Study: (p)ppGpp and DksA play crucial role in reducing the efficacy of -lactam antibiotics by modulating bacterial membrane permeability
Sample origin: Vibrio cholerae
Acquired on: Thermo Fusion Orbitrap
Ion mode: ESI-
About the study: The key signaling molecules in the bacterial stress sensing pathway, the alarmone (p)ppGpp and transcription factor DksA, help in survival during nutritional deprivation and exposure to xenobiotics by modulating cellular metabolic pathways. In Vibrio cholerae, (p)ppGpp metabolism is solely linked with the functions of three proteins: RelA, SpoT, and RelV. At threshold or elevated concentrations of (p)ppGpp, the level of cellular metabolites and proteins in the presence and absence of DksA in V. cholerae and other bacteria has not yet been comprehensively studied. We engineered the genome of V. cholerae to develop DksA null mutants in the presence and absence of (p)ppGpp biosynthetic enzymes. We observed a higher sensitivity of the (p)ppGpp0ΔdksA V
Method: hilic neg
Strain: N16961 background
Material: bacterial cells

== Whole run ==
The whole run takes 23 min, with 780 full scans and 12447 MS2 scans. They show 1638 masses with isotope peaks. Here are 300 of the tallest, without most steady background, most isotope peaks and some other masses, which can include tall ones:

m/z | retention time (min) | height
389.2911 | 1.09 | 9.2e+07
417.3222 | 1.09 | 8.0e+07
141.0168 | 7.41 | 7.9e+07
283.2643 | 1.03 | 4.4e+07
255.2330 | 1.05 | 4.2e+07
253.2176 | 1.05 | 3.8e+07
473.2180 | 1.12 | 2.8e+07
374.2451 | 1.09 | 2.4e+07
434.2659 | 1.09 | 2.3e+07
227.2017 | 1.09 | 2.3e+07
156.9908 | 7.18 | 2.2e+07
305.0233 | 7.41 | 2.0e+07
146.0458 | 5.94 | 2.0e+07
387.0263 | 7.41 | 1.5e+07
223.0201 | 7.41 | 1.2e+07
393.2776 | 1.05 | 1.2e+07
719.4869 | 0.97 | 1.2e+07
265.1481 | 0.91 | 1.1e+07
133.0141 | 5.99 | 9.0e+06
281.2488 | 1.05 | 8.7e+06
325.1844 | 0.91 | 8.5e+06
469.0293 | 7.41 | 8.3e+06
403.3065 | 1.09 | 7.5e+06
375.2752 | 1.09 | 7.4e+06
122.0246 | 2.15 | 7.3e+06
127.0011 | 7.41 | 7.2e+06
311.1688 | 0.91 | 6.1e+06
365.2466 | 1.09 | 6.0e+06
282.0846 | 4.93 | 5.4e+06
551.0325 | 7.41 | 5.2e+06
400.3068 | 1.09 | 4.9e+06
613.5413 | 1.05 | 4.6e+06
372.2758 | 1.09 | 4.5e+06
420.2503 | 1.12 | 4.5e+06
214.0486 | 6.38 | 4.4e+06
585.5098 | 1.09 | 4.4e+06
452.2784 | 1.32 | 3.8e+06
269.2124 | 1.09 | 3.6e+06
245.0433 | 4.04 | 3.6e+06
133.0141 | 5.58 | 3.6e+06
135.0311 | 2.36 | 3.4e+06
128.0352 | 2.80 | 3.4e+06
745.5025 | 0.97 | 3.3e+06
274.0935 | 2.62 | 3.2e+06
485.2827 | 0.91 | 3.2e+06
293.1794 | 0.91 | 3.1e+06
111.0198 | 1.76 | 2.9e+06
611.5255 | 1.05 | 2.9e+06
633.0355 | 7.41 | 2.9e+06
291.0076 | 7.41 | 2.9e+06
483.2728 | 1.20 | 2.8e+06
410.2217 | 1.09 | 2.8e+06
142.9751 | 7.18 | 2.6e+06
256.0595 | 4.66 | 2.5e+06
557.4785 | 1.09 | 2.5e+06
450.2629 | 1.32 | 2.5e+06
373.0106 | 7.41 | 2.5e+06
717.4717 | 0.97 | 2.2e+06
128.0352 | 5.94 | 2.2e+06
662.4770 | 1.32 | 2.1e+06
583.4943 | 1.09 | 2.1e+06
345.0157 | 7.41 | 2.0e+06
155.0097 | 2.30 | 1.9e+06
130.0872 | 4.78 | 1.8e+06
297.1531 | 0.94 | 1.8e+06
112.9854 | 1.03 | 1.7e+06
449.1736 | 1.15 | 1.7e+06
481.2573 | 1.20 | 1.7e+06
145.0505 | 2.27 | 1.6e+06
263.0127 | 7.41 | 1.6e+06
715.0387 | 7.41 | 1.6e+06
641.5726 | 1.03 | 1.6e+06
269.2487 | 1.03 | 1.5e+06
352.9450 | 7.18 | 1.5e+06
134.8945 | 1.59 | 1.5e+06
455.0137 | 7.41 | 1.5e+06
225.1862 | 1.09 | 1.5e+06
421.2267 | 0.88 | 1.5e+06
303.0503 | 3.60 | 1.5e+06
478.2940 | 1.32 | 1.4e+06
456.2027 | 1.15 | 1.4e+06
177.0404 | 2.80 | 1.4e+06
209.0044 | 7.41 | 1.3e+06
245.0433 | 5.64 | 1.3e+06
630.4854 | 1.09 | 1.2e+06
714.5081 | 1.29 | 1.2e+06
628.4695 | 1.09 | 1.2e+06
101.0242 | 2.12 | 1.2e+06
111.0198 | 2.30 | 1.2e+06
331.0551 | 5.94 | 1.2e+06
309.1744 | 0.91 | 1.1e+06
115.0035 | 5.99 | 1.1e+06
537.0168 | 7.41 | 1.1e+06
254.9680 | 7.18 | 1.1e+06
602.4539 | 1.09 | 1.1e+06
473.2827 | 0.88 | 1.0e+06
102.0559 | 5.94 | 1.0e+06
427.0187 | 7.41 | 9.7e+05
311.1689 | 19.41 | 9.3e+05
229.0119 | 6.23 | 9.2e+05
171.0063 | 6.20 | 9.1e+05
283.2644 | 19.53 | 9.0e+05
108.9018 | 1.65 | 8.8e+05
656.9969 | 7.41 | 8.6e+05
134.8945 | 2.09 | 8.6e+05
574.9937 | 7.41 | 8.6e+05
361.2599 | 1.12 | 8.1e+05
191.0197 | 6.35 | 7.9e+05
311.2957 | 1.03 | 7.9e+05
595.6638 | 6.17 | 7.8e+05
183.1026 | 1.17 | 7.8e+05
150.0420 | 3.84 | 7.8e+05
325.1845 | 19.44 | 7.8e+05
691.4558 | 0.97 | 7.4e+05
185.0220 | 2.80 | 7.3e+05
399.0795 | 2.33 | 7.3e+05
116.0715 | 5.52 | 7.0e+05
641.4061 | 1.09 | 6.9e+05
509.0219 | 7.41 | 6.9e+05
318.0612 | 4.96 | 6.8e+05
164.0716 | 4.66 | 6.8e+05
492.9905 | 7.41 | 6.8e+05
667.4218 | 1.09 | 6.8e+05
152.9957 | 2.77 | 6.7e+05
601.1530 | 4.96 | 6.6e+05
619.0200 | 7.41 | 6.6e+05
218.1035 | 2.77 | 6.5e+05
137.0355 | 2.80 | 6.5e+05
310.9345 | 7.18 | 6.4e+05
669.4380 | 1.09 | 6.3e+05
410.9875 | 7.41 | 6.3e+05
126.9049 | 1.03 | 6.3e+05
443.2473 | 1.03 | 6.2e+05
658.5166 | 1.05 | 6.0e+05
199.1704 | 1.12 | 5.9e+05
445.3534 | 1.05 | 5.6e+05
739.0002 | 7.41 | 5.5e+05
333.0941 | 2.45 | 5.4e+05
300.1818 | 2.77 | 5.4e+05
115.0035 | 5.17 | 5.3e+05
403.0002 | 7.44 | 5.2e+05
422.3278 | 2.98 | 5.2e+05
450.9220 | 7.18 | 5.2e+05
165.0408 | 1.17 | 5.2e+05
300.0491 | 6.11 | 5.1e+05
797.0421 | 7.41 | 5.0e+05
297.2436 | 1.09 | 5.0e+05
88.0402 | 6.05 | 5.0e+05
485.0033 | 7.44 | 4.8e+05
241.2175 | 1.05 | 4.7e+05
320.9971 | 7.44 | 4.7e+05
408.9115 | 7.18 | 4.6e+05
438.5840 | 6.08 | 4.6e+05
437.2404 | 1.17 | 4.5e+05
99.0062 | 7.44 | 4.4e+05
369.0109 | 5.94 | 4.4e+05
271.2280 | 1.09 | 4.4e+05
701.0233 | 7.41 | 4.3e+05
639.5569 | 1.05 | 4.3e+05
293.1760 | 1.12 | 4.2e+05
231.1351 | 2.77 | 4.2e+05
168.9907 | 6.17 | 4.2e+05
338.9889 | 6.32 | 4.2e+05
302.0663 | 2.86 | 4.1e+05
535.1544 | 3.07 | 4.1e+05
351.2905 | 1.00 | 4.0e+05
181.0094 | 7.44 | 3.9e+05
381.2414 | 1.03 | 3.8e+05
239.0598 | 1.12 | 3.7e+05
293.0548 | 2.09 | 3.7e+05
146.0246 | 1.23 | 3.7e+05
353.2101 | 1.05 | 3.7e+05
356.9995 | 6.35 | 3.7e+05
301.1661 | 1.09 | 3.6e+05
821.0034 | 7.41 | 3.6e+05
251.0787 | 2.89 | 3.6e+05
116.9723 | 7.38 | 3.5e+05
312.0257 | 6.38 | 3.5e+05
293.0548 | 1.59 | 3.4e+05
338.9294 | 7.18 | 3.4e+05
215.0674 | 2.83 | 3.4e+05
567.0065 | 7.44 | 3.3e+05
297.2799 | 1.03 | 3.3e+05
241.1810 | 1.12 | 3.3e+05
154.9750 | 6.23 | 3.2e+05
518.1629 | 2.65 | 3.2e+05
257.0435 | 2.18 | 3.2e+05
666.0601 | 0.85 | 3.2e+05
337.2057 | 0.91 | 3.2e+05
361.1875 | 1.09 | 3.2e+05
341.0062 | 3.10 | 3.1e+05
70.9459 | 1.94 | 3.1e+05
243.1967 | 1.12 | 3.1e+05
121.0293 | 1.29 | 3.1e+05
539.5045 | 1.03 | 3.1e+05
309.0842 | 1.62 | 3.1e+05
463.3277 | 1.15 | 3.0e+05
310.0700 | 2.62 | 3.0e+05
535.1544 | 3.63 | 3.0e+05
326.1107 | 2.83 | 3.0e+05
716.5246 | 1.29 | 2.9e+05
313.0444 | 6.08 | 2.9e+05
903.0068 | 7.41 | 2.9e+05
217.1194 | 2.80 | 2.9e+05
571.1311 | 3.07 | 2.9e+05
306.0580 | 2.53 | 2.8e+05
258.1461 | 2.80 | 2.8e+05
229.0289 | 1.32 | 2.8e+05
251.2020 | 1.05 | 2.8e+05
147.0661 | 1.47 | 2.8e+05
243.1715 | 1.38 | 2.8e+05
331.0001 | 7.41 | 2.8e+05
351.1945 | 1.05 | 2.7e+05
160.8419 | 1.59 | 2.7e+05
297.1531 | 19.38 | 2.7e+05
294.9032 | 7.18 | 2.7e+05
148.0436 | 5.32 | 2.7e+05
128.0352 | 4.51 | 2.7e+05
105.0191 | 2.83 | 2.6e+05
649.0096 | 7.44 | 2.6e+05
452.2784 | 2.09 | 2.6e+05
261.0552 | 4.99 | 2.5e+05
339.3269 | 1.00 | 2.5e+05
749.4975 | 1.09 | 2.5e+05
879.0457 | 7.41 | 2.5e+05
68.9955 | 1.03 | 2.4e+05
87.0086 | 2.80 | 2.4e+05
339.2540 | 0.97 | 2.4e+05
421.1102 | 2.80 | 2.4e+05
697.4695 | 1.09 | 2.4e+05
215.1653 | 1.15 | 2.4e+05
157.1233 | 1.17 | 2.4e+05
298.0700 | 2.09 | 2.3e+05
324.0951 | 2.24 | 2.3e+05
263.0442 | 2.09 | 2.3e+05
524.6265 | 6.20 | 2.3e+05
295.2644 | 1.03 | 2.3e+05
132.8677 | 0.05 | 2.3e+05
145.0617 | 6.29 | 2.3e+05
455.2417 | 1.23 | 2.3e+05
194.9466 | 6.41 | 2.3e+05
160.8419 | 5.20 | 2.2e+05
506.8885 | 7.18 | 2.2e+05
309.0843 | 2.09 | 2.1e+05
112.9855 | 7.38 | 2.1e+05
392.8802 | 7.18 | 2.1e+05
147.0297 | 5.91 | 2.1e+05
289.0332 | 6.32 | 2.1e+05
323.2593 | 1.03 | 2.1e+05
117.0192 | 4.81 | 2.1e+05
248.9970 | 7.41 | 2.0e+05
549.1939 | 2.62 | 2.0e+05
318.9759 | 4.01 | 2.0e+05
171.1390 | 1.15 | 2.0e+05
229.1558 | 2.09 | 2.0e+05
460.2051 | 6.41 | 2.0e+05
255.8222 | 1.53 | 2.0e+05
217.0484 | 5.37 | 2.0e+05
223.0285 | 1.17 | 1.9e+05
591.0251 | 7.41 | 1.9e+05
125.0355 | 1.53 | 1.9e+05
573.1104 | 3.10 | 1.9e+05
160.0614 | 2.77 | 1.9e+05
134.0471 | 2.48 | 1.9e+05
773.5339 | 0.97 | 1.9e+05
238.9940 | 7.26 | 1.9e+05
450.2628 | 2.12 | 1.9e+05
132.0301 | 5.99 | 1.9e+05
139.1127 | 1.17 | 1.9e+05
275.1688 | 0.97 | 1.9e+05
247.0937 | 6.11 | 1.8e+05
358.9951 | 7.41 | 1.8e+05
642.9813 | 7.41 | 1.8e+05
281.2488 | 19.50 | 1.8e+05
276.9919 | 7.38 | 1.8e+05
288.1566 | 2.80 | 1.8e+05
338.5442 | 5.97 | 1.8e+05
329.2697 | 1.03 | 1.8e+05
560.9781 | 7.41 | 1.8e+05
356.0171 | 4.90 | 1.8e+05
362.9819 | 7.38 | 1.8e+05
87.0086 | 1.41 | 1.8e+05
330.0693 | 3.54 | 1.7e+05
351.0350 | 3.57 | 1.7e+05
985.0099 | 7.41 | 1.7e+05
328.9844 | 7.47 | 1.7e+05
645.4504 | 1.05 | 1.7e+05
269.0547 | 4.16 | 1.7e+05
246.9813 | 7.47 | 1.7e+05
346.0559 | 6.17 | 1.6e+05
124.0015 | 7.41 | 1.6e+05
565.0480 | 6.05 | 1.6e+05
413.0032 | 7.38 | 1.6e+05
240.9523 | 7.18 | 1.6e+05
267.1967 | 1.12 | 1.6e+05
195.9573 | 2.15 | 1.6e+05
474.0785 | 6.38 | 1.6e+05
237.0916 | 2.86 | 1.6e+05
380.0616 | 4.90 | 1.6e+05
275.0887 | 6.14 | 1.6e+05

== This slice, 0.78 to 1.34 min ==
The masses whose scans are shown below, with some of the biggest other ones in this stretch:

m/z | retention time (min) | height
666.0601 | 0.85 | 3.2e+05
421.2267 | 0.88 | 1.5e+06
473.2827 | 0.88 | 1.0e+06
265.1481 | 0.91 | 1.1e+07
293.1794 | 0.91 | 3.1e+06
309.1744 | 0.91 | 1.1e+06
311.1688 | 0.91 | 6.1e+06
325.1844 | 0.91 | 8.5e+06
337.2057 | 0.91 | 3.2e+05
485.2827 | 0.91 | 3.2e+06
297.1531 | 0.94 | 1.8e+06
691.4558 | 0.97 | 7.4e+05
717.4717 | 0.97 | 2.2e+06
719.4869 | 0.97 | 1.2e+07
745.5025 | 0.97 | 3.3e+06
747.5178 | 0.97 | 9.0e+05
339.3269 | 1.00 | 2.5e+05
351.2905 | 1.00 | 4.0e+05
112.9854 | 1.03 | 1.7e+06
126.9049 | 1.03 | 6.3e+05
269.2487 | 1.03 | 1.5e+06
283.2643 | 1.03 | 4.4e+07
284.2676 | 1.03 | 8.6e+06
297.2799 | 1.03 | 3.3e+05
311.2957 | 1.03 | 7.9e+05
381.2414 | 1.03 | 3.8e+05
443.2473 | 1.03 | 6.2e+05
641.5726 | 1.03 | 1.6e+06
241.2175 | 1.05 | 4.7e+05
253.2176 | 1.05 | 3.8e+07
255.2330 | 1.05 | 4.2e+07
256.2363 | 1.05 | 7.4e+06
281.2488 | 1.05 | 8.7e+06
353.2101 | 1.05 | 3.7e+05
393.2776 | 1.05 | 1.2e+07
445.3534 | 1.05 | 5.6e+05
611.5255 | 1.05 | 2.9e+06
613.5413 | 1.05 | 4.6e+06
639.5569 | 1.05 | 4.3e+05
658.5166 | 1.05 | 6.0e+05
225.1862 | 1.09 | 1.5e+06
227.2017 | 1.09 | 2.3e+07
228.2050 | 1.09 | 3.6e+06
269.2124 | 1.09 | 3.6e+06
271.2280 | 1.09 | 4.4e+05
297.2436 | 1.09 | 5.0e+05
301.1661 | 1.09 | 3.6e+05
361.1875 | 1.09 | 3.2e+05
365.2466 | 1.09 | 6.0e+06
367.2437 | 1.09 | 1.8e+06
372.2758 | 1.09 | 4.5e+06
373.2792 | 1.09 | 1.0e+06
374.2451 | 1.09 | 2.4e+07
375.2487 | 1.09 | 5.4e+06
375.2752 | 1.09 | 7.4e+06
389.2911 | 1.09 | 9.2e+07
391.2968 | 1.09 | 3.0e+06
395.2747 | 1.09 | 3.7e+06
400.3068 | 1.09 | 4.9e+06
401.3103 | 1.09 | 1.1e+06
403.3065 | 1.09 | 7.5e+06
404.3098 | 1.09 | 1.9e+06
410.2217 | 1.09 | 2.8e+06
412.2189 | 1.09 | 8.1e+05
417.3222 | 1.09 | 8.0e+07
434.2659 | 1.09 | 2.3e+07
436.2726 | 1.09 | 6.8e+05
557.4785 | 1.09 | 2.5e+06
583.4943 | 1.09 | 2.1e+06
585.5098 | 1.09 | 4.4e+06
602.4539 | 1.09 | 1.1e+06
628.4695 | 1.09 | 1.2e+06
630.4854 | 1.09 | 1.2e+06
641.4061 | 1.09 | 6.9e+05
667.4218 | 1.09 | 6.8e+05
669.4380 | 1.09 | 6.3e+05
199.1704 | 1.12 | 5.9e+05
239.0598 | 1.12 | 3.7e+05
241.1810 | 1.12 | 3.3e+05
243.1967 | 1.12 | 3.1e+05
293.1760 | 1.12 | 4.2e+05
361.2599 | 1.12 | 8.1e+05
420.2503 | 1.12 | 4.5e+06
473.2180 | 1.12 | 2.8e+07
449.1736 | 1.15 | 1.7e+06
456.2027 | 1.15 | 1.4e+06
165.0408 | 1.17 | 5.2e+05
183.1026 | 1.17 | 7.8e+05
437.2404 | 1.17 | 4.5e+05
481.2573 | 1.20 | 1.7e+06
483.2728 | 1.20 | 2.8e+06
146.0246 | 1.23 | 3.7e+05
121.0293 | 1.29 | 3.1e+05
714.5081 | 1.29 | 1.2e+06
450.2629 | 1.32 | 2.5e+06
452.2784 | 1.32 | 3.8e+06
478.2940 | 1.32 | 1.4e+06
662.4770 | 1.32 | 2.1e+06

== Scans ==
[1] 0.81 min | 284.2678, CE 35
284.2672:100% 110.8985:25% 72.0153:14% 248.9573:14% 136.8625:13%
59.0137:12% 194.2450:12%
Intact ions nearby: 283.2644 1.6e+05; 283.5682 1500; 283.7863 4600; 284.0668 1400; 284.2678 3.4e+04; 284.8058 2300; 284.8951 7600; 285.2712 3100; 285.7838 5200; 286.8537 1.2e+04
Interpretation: Tentative composition C18H35O2-. The selected precursor is its M+1 isotope peak.

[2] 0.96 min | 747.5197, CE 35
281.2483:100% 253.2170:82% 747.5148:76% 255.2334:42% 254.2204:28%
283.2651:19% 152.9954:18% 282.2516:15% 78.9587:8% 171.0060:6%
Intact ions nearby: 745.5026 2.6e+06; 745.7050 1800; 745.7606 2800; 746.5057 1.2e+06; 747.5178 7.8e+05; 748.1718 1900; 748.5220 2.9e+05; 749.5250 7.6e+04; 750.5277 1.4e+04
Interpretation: Level 3: PG 16:0_18:1 | C40H77O10P | [M-H]-. Chain lengths come from the fragments; sn-positions and double-bond positions are open.
Assigned peaks:
  78.9587 = O3P-
  152.9954 = C3H6O5P-
  171.0060 = C3H8O6P-
  253.2170 = C16H29O2-
  281.2483 = C18H33O2-
  747.5148 = C40H76O10P- precursor

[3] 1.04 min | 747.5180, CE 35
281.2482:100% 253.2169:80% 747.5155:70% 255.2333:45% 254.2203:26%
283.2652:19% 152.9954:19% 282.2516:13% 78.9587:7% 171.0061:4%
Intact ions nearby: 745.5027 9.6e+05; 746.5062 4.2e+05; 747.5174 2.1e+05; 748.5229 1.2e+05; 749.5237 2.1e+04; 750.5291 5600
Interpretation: Level 3: PG 16:0_18:1 | C40H77O10P | [M-H]-.
Assigned peaks:
  78.9587 = O3P-
  152.9954 = C3H6O5P-
  171.0061 = C3H8O6P-
  253.2169 = C16H29O2-
  281.2482 = C18H33O2-
  747.5155 = C40H76O10P- precursor

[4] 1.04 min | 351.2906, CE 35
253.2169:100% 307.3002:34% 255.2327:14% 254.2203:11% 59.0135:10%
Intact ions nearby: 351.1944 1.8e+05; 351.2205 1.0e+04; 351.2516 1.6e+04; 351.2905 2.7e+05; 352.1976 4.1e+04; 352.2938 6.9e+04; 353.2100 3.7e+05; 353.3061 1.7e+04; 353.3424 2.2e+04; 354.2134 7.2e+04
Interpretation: Likely formula C22H40O3 ([M-H]-, ion C22H39O3-). A better scan would help confirm this.
Assigned peaks:
  59.0135 = C2H3O2-
  253.2169 = C16H29O2- (loss of C6H10O)
  255.2327 = C16H31O2- (loss of C6H8O)
  307.3002 = C21H39O- (loss of CO2)

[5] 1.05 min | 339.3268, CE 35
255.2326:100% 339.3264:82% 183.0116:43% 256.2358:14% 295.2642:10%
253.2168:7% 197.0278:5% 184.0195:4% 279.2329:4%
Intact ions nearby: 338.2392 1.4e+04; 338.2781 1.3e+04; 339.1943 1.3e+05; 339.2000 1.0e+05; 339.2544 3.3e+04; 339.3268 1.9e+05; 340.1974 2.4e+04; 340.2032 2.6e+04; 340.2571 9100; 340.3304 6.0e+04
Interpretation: Likely formula C22H44O2 ([M-H]-, ion C22H43O2-). Likely class: Fatty Acyls. The spectrum may be mixed.
Assigned peaks:
  253.2168 = C16H29O2- (loss of C6H14)
  255.2326 = C16H31O2- (loss of C6H12)
  295.2642 = C19H35O2- (loss of C3H8)
  339.3264 = C22H43O2- precursor

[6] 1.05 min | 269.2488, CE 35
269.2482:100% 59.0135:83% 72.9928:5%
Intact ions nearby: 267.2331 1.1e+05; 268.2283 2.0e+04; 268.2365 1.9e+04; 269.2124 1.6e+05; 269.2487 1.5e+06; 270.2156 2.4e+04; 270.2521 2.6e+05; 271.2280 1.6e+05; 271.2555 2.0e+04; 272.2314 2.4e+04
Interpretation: The ion is C17H33O2-.
Assigned peaks:
  59.0135 = C2H3O2-
  269.2482 = C17H33O2- precursor

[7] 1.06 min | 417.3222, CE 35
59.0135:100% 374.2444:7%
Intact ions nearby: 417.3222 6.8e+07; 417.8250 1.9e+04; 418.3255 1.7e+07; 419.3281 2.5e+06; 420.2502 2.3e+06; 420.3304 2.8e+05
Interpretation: The ion is C23H45O6-.
Assigned peaks:
  59.0135 = C2H3O2-

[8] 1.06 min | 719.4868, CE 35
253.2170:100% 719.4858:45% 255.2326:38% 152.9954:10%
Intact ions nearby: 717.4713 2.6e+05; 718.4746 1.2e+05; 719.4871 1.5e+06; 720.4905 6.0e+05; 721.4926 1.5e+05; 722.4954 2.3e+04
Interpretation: The fragments point to phosphatidylglycerol (or its isomer BMP): PG 16:0_16:1, C38H73O10P, [M-H]-. Chain lengths come from the fragments; sn-positions and double-bond positions are open.
Assigned peaks:
  152.9954 = C3H6O5P-
  253.2170 = C16H29O2-
  255.2326 = C16H31O2-
  719.4858 = C38H72O10P- precursor

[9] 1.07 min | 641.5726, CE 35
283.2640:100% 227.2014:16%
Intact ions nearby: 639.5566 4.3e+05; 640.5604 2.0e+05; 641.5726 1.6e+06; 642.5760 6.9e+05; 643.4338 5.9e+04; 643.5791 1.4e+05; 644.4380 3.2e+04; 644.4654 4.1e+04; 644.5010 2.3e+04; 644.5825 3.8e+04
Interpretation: The ion is best explained as C39H77O6-.
Assigned peaks:
  227.2014 = C14H27O2-
  283.2640 = C18H35O2-

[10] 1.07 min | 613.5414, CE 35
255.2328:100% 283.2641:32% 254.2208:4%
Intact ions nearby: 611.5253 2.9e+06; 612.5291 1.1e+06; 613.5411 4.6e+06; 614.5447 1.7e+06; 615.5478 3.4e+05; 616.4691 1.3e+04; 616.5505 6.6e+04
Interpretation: The ion is C37H73O6-.
Assigned peaks:
  255.2328 = C16H31O2-
  283.2641 = C18H35O2-

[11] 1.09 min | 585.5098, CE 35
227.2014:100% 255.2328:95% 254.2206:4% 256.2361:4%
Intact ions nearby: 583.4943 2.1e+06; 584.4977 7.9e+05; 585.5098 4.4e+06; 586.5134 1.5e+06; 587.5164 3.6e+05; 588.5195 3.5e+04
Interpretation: Precursor ion composition C35H69O6-; no structure assigned.
Assigned peaks:
  227.2014 = C14H27O2-
  255.2328 = C16H31O2-

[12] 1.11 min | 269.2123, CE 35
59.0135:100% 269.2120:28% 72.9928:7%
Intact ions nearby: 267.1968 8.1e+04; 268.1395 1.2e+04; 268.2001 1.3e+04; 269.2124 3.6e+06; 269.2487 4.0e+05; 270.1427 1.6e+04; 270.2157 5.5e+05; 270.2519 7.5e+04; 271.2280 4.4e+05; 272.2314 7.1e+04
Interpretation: Likely formula C16H30O3 ([M-H]-, ion C16H29O3-).
Assigned peaks:
  59.0135 = C2H3O2-
  72.9928 = C2HO3-
  269.2120 = C16H29O3- precursor

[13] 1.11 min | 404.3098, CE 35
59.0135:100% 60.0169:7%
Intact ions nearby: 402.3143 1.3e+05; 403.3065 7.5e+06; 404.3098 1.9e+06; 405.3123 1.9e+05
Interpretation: Tentative composition C22H43O6-. The selected precursor is its M+1 isotope peak.

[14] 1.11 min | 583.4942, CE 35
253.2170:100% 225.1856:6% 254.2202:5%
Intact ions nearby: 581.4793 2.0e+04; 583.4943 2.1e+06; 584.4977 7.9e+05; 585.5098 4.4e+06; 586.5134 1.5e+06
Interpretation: Likely formula C34H66O4 ([M+HCOO]-, ion C35H67O6-). This ion alone may not settle the call.
Assigned peaks:
  225.1856 = C14H25O2-
  253.2170 = C16H29O2-

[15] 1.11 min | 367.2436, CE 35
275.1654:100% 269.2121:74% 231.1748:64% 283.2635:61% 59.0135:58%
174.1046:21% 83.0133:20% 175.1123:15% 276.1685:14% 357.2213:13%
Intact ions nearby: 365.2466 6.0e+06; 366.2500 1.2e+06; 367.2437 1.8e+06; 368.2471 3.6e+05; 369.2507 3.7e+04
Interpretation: No confident formula. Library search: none.

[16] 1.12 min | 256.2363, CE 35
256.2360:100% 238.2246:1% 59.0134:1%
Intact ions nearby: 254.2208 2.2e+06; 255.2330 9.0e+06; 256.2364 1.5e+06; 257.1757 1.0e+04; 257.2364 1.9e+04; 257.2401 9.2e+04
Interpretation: The ion is C16H31O2-. The selected precursor is its M+1 isotope peak.

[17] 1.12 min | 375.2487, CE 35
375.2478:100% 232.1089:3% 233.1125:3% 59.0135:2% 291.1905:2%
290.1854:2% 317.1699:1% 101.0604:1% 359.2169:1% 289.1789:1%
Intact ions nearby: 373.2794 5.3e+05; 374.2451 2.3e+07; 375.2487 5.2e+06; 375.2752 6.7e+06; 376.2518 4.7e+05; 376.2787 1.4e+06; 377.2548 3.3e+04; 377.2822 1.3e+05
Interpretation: Tentative composition C21H32N3O3-. The selected precursor is its M+1 isotope peak. The spectrum may be mixed.

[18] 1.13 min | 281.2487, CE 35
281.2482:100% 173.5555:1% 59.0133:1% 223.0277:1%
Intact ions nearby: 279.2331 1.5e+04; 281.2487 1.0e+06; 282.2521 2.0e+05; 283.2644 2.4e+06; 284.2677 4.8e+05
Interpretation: Tentative composition C18H33O2-.

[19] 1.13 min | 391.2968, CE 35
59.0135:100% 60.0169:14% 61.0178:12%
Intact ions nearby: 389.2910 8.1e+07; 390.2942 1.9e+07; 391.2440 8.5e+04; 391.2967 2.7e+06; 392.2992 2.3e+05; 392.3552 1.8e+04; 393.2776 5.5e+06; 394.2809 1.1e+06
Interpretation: Tentative composition C21H41O6-. The selected precursor is its M+2 isotope peak.

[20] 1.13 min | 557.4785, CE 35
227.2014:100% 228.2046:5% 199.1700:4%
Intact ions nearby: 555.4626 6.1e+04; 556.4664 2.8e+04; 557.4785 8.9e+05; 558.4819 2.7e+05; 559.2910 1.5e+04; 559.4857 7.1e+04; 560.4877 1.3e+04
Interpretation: Tentative composition C33H65O6-. This ion alone may not settle the call.
Assigned peaks:
  199.1700 = C12H23O2-
  227.2014 = C14H27O2-

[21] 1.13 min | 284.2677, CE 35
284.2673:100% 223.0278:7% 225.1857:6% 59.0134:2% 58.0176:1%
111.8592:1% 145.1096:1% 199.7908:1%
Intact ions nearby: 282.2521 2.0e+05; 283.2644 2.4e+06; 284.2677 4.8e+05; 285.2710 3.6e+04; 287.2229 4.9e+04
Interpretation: Tentative composition C18H35O2-. The selected precursor is its M+1 isotope peak.

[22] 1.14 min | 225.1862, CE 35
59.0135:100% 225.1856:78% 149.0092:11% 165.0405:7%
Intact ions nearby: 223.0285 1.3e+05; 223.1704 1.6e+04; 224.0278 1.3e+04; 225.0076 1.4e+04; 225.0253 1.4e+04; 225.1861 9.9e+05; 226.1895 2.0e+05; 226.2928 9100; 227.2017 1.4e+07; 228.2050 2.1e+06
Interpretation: The ion is C14H25O2-.
Assigned peaks:
  59.0135 = C2H3O2-
  225.1856 = C14H25O2- precursor

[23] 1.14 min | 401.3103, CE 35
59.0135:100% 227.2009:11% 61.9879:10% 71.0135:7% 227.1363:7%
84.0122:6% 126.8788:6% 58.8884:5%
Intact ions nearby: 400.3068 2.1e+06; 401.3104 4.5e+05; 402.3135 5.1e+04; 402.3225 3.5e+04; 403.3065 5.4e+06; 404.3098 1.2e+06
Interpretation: The ion is C22H42NO5-. The selected precursor is its M+1 isotope peak.

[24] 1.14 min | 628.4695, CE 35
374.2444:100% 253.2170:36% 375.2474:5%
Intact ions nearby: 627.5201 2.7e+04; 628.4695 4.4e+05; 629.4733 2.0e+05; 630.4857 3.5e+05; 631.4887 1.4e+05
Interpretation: Candidate ion formulas, none certain: C37H62N3O5- 0.52. The first would be C37H63N3O5 as [M-H]-. If C37H62N3O5-: assigned product ions: 374.2444 C21H32N3O3-, 253.2170 C16H29O2-. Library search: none.

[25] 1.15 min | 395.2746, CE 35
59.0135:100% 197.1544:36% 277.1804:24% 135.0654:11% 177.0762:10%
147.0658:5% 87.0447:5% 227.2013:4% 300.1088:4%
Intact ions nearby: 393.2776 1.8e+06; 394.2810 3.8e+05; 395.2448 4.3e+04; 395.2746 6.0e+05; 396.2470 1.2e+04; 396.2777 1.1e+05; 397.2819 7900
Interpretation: No confident formula. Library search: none.

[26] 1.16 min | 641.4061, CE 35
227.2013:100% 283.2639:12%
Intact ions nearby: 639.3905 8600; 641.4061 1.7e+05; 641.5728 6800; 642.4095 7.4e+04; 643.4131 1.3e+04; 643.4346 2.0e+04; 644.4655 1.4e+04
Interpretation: Candidate ion formulas, none certain: C38H57O8- 0.84. The first would be C38H58O8 as [M-H]-. If C38H57O8-: fragments: 283.2639 C18H35O2-, 227.2013 C14H27O2-. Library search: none.

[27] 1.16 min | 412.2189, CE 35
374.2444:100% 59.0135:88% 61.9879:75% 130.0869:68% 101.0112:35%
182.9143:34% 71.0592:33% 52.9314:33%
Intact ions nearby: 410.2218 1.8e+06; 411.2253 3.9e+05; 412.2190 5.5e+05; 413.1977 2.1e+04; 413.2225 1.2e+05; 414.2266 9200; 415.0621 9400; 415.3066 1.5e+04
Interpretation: Tentative composition C21H33ClN3O3-. The selected precursor is its M+2 isotope peak.

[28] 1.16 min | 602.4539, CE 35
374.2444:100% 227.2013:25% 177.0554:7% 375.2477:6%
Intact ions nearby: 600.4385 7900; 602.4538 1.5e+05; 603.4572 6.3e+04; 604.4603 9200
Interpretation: Candidate ion formulas, none certain: C35H60N3O5- 0.57. The first would be C35H61N3O5 as [M-H]-. If C35H60N3O5-: fragments: 374.2444 C21H32N3O3-, 227.2013 C14H27O2-, 177.0554 C10H9O3-. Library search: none.

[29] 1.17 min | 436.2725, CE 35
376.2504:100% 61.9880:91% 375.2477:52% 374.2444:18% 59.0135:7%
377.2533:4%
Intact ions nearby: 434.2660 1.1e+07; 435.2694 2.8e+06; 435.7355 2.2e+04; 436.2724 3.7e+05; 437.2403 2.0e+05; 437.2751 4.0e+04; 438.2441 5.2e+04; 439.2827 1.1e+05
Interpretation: Tentative composition C23H36N3O5-. The selected precursor is its M+2 isotope peak.

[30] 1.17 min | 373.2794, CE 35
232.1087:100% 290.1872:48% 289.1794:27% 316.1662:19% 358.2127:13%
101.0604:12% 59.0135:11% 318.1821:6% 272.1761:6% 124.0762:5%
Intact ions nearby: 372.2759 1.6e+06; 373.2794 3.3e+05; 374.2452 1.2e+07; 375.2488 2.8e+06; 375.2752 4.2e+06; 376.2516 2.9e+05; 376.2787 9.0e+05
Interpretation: Tentative composition C20H38NO5-. The selected precursor is its M+1 isotope peak.

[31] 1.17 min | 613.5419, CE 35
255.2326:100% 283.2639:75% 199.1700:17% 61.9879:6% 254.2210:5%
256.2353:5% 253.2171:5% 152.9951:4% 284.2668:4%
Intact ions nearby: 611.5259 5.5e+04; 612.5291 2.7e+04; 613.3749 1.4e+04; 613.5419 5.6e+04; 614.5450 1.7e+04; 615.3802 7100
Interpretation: The ion is C37H73O6-.
Assigned peaks:
  199.1700 = C12H23O2-
  253.2171 = C16H29O2-
  255.2326 = C16H31O2-
  283.2639 = C18H35O2-

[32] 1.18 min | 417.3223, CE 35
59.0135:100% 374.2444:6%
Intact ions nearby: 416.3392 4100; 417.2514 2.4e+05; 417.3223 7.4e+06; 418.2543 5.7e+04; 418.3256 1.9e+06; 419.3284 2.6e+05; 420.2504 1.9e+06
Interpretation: The ion is C23H45O6-.
Assigned peaks:
  59.0135 = C2H3O2-

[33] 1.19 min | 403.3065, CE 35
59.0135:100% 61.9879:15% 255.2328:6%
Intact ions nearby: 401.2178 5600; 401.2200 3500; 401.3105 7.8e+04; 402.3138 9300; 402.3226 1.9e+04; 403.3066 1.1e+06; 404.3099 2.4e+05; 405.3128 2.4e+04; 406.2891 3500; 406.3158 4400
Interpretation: Comes out with scan 7, and the two masses fit one molecule, C21H42O4, as [M+CH3COO]- there and [M+HCOO]- here. So this ion is probably C22H43O6-.
Assigned peaks:
  59.0135 = C2H3O2-
  255.2328 = C16H31O2-

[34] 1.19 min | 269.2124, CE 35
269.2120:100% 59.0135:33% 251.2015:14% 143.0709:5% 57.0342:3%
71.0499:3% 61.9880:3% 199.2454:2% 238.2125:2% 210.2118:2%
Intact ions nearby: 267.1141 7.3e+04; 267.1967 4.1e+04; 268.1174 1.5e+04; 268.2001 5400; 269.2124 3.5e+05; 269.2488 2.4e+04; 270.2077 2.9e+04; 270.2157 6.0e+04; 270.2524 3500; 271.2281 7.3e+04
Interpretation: The ion is C16H29O3-. Likely class: Fatty Acyls.
Assigned peaks:
  57.0342 = C3H5O-
  59.0135 = C2H3O2-
  71.0499 = C4H7O-
  143.0709 = C7H11O3-
  251.2015 = C16H27O2- (loss of H2O)
  269.2120 = C16H29O3- precursor

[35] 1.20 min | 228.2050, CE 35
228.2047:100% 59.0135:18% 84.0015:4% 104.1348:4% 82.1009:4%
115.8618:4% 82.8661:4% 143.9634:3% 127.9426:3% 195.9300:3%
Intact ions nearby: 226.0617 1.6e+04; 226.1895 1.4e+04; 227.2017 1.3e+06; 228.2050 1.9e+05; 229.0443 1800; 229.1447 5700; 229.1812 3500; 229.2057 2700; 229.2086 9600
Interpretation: The ion is C14H27O2-. The selected precursor is its M+1 isotope peak.

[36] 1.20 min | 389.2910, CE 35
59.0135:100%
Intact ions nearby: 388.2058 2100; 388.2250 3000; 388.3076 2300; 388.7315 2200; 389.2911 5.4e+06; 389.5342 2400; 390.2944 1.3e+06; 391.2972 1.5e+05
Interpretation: The ion is C21H41O6-. A better scan would help confirm this.
Assigned peaks:
  59.0135 = C2H3O2-

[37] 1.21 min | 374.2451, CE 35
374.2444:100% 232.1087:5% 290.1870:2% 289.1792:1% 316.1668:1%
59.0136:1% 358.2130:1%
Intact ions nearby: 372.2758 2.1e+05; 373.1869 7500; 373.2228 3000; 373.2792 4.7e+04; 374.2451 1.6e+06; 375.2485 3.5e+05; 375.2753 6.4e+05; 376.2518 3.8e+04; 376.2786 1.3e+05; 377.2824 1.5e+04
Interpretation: The ion is C21H32N3O3-. Likely class: Benzene and substituted derivatives.
Assigned peaks:
  59.0136 = C2H3O2-
  232.1087 = C12H14N3O2-
  289.1792 = C18H25O3- (loss of C3H7N3)
  290.1870 = C16H24N3O2- (loss of C5H8O)
  358.2130 = C20H28N3O3- (loss of CH4)
  374.2444 = C21H32N3O3- precursor

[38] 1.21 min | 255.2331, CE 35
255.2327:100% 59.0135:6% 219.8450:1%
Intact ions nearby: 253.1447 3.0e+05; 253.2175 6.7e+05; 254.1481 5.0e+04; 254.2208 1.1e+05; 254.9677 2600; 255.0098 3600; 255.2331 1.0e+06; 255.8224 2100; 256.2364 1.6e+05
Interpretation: The ion is C16H31O2-. Possibly formed in the source.
Assigned peaks:
  59.0135 = C2H3O2-
  255.2327 = C16H31O2- precursor

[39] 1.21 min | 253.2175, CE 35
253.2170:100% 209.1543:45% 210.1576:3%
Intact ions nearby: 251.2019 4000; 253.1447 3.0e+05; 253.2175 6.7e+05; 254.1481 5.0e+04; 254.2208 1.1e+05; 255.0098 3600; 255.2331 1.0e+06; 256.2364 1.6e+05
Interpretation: The ion is C16H29O2-.
Assigned peaks:
  209.1543 = C13H21O2- (loss of C3H8)
  253.2170 = C16H29O2- precursor

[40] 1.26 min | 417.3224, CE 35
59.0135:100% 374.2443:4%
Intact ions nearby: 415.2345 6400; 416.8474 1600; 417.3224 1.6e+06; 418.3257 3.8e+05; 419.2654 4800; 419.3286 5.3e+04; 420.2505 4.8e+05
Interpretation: The ion is C23H45O6-.
Assigned peaks:
  59.0135 = C2H3O2-

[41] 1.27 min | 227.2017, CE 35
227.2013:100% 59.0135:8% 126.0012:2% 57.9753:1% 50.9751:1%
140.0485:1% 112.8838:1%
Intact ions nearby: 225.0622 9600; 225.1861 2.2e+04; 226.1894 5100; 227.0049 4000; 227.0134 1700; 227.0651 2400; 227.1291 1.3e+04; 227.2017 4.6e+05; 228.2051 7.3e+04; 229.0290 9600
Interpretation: The ion is C14H27O2-. Likely class: Fatty Acyls. Possibly formed in the source.
Assigned peaks:
  59.0135 = C2H3O2-
  227.2013 = C14H27O2- precursor

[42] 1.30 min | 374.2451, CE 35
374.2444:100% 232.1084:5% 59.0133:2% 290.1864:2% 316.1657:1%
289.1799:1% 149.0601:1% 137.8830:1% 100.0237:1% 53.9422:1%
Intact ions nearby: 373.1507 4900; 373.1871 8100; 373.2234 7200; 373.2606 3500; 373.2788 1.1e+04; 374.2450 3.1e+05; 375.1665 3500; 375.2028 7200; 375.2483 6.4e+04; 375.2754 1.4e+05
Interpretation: Tentative composition C21H32N3O3-.
Assigned peaks:
  59.0133 = C2H3O2-
  149.0601 = C9H9O2-
  232.1084 = C12H14N3O2-
  289.1799 = C18H25O3- (loss of C3H7N3)
  290.1864 = C16H24N3O2- (loss of C5H8O)
  316.1657 = C17H22N3O3- (loss of C4H10)
  374.2444 = C21H32N3O3- precursor

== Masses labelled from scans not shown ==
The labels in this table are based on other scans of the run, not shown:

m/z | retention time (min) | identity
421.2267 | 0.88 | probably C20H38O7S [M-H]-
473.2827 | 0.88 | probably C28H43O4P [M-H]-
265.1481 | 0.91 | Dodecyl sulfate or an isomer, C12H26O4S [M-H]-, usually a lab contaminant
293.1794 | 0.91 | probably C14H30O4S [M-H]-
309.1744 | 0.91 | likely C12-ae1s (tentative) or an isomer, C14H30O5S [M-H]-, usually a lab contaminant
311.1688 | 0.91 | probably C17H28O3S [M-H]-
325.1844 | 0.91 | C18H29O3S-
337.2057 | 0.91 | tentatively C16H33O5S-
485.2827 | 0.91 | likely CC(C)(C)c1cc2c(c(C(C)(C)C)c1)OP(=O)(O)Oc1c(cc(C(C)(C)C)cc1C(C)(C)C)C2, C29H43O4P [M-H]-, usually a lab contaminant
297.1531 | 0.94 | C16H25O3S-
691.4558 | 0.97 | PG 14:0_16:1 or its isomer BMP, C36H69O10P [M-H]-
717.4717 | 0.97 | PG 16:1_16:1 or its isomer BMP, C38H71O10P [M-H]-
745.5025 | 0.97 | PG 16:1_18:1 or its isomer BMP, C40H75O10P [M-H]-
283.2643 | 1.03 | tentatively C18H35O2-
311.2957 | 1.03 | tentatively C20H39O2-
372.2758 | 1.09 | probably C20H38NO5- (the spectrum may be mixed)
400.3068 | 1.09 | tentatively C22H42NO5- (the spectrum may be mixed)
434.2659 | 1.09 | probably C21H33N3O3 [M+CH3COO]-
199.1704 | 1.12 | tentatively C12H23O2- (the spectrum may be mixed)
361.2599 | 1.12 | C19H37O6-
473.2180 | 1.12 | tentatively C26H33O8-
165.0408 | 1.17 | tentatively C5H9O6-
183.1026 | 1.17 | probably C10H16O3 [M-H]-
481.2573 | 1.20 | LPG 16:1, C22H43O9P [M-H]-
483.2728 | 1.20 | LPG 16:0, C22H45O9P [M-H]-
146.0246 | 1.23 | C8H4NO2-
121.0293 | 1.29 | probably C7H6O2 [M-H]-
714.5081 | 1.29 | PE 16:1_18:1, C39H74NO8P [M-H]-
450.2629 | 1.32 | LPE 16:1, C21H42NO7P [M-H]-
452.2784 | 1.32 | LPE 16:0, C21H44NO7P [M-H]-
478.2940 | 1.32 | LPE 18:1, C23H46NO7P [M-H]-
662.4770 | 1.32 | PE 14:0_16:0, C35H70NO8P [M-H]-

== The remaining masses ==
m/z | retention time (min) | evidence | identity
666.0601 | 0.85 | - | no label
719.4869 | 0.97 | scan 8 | PG 16:0_16:1 or its isomer BMP, C38H73O10P [M-H]-
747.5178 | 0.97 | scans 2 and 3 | PG 16:0_18:1 or its isomer BMP, C40H77O10P [M-H]-
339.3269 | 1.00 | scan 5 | probably C22H44O2 [M-H]- (the spectrum may be mixed)
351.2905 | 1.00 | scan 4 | probably C22H40O3 [M-H]-
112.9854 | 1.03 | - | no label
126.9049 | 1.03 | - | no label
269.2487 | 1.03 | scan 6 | C17H33O2-
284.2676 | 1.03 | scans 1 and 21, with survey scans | probably an isotope peak of 283.2643
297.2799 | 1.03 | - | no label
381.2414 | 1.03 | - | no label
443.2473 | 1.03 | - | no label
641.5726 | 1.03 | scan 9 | C39H77O6-
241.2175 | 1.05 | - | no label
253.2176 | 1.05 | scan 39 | C16H29O2-
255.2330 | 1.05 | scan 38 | C16H31O2-
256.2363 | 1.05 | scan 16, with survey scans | probably an isotope peak of 255.2330
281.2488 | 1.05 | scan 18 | tentatively C18H33O2-
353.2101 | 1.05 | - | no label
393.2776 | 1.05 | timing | probably [M+Cl]- of the molecule that gives 417.3222 (C21H42O4)
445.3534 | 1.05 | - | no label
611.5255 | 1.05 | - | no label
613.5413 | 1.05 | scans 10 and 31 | C37H73O6-
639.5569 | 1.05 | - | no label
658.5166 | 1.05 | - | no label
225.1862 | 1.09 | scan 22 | C14H25O2-
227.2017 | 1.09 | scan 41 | C14H27O2-
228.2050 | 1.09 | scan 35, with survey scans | probably an isotope peak of 227.2017
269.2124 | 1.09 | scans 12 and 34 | probably C16H30O3 [M-H]-
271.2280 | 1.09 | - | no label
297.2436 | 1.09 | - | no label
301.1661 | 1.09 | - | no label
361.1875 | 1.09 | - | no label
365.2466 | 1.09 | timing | probably [M+Cl]- of the molecule that gives 389.2911 (C19H38O4)
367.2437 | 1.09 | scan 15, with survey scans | probably an isotope peak of 365.2466
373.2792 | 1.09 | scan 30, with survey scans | probably an isotope peak of 372.2758
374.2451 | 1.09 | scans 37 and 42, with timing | probably [M-H]- of the molecule that gives 434.2659 (C21H33N3O3)
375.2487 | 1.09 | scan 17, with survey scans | probably an isotope peak of 374.2451
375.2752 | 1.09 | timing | probably [M+HCOO]- of the molecule that gives 389.2911 (C19H38O4)
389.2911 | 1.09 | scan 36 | probably C21H41O6-, which with 375.2752 and 365.2466 fits [M+CH3COO]- of C19H38O4
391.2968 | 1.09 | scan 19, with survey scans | probably an isotope peak of 389.2911
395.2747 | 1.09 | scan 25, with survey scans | probably an isotope peak of 393.2776
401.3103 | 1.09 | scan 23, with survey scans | probably an isotope peak of 400.3068
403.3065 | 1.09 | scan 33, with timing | probably [M+HCOO]- of the molecule that gives 417.3222 (C21H42O4)
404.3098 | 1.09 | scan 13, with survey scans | probably an isotope peak of 403.3065
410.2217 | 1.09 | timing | probably [M+Cl]- of the molecule that gives 434.2659 (C21H33N3O3)
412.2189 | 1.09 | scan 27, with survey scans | probably an isotope peak of 410.2217
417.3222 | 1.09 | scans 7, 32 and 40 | C23H45O6-, which with 403.3065 and 393.2776 fits [M+CH3COO]- of C21H42O4
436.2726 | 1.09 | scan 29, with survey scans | probably an isotope peak of 434.2659
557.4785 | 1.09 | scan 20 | tentatively C33H65O6-
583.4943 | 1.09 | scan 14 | probably C34H66O4 [M+HCOO]-
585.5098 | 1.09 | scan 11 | C35H69O6-
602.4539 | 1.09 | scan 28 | no label
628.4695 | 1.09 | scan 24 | no label
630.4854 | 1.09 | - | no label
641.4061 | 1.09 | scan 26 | no label
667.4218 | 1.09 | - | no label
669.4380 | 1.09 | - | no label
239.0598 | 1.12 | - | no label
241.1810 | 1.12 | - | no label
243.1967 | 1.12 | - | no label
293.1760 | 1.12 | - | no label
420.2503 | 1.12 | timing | probably [M+HCOO]- of the molecule that gives 434.2659 (C21H33N3O3)
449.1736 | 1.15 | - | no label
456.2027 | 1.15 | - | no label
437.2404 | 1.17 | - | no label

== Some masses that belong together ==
- At 1.09 min, 4 masses probably come from one molecule, C21H33N3O3: 434.2659 [M+CH3COO]-, 374.2451 [M-H]-, 420.2503 [M+HCOO]- and 410.2217 [M+Cl]-.
- At 1.09 min, 3 masses probably come from one molecule, C19H38O4: 389.2911 [M+CH3COO]-, 375.2752 [M+HCOO]- and 365.2466 [M+Cl]-.
- At 1.09 min, 3 masses probably come from one molecule, C21H42O4: 417.3222 [M+CH3COO]-, 403.3065 [M+HCOO]- and 393.2776 [M+Cl]-.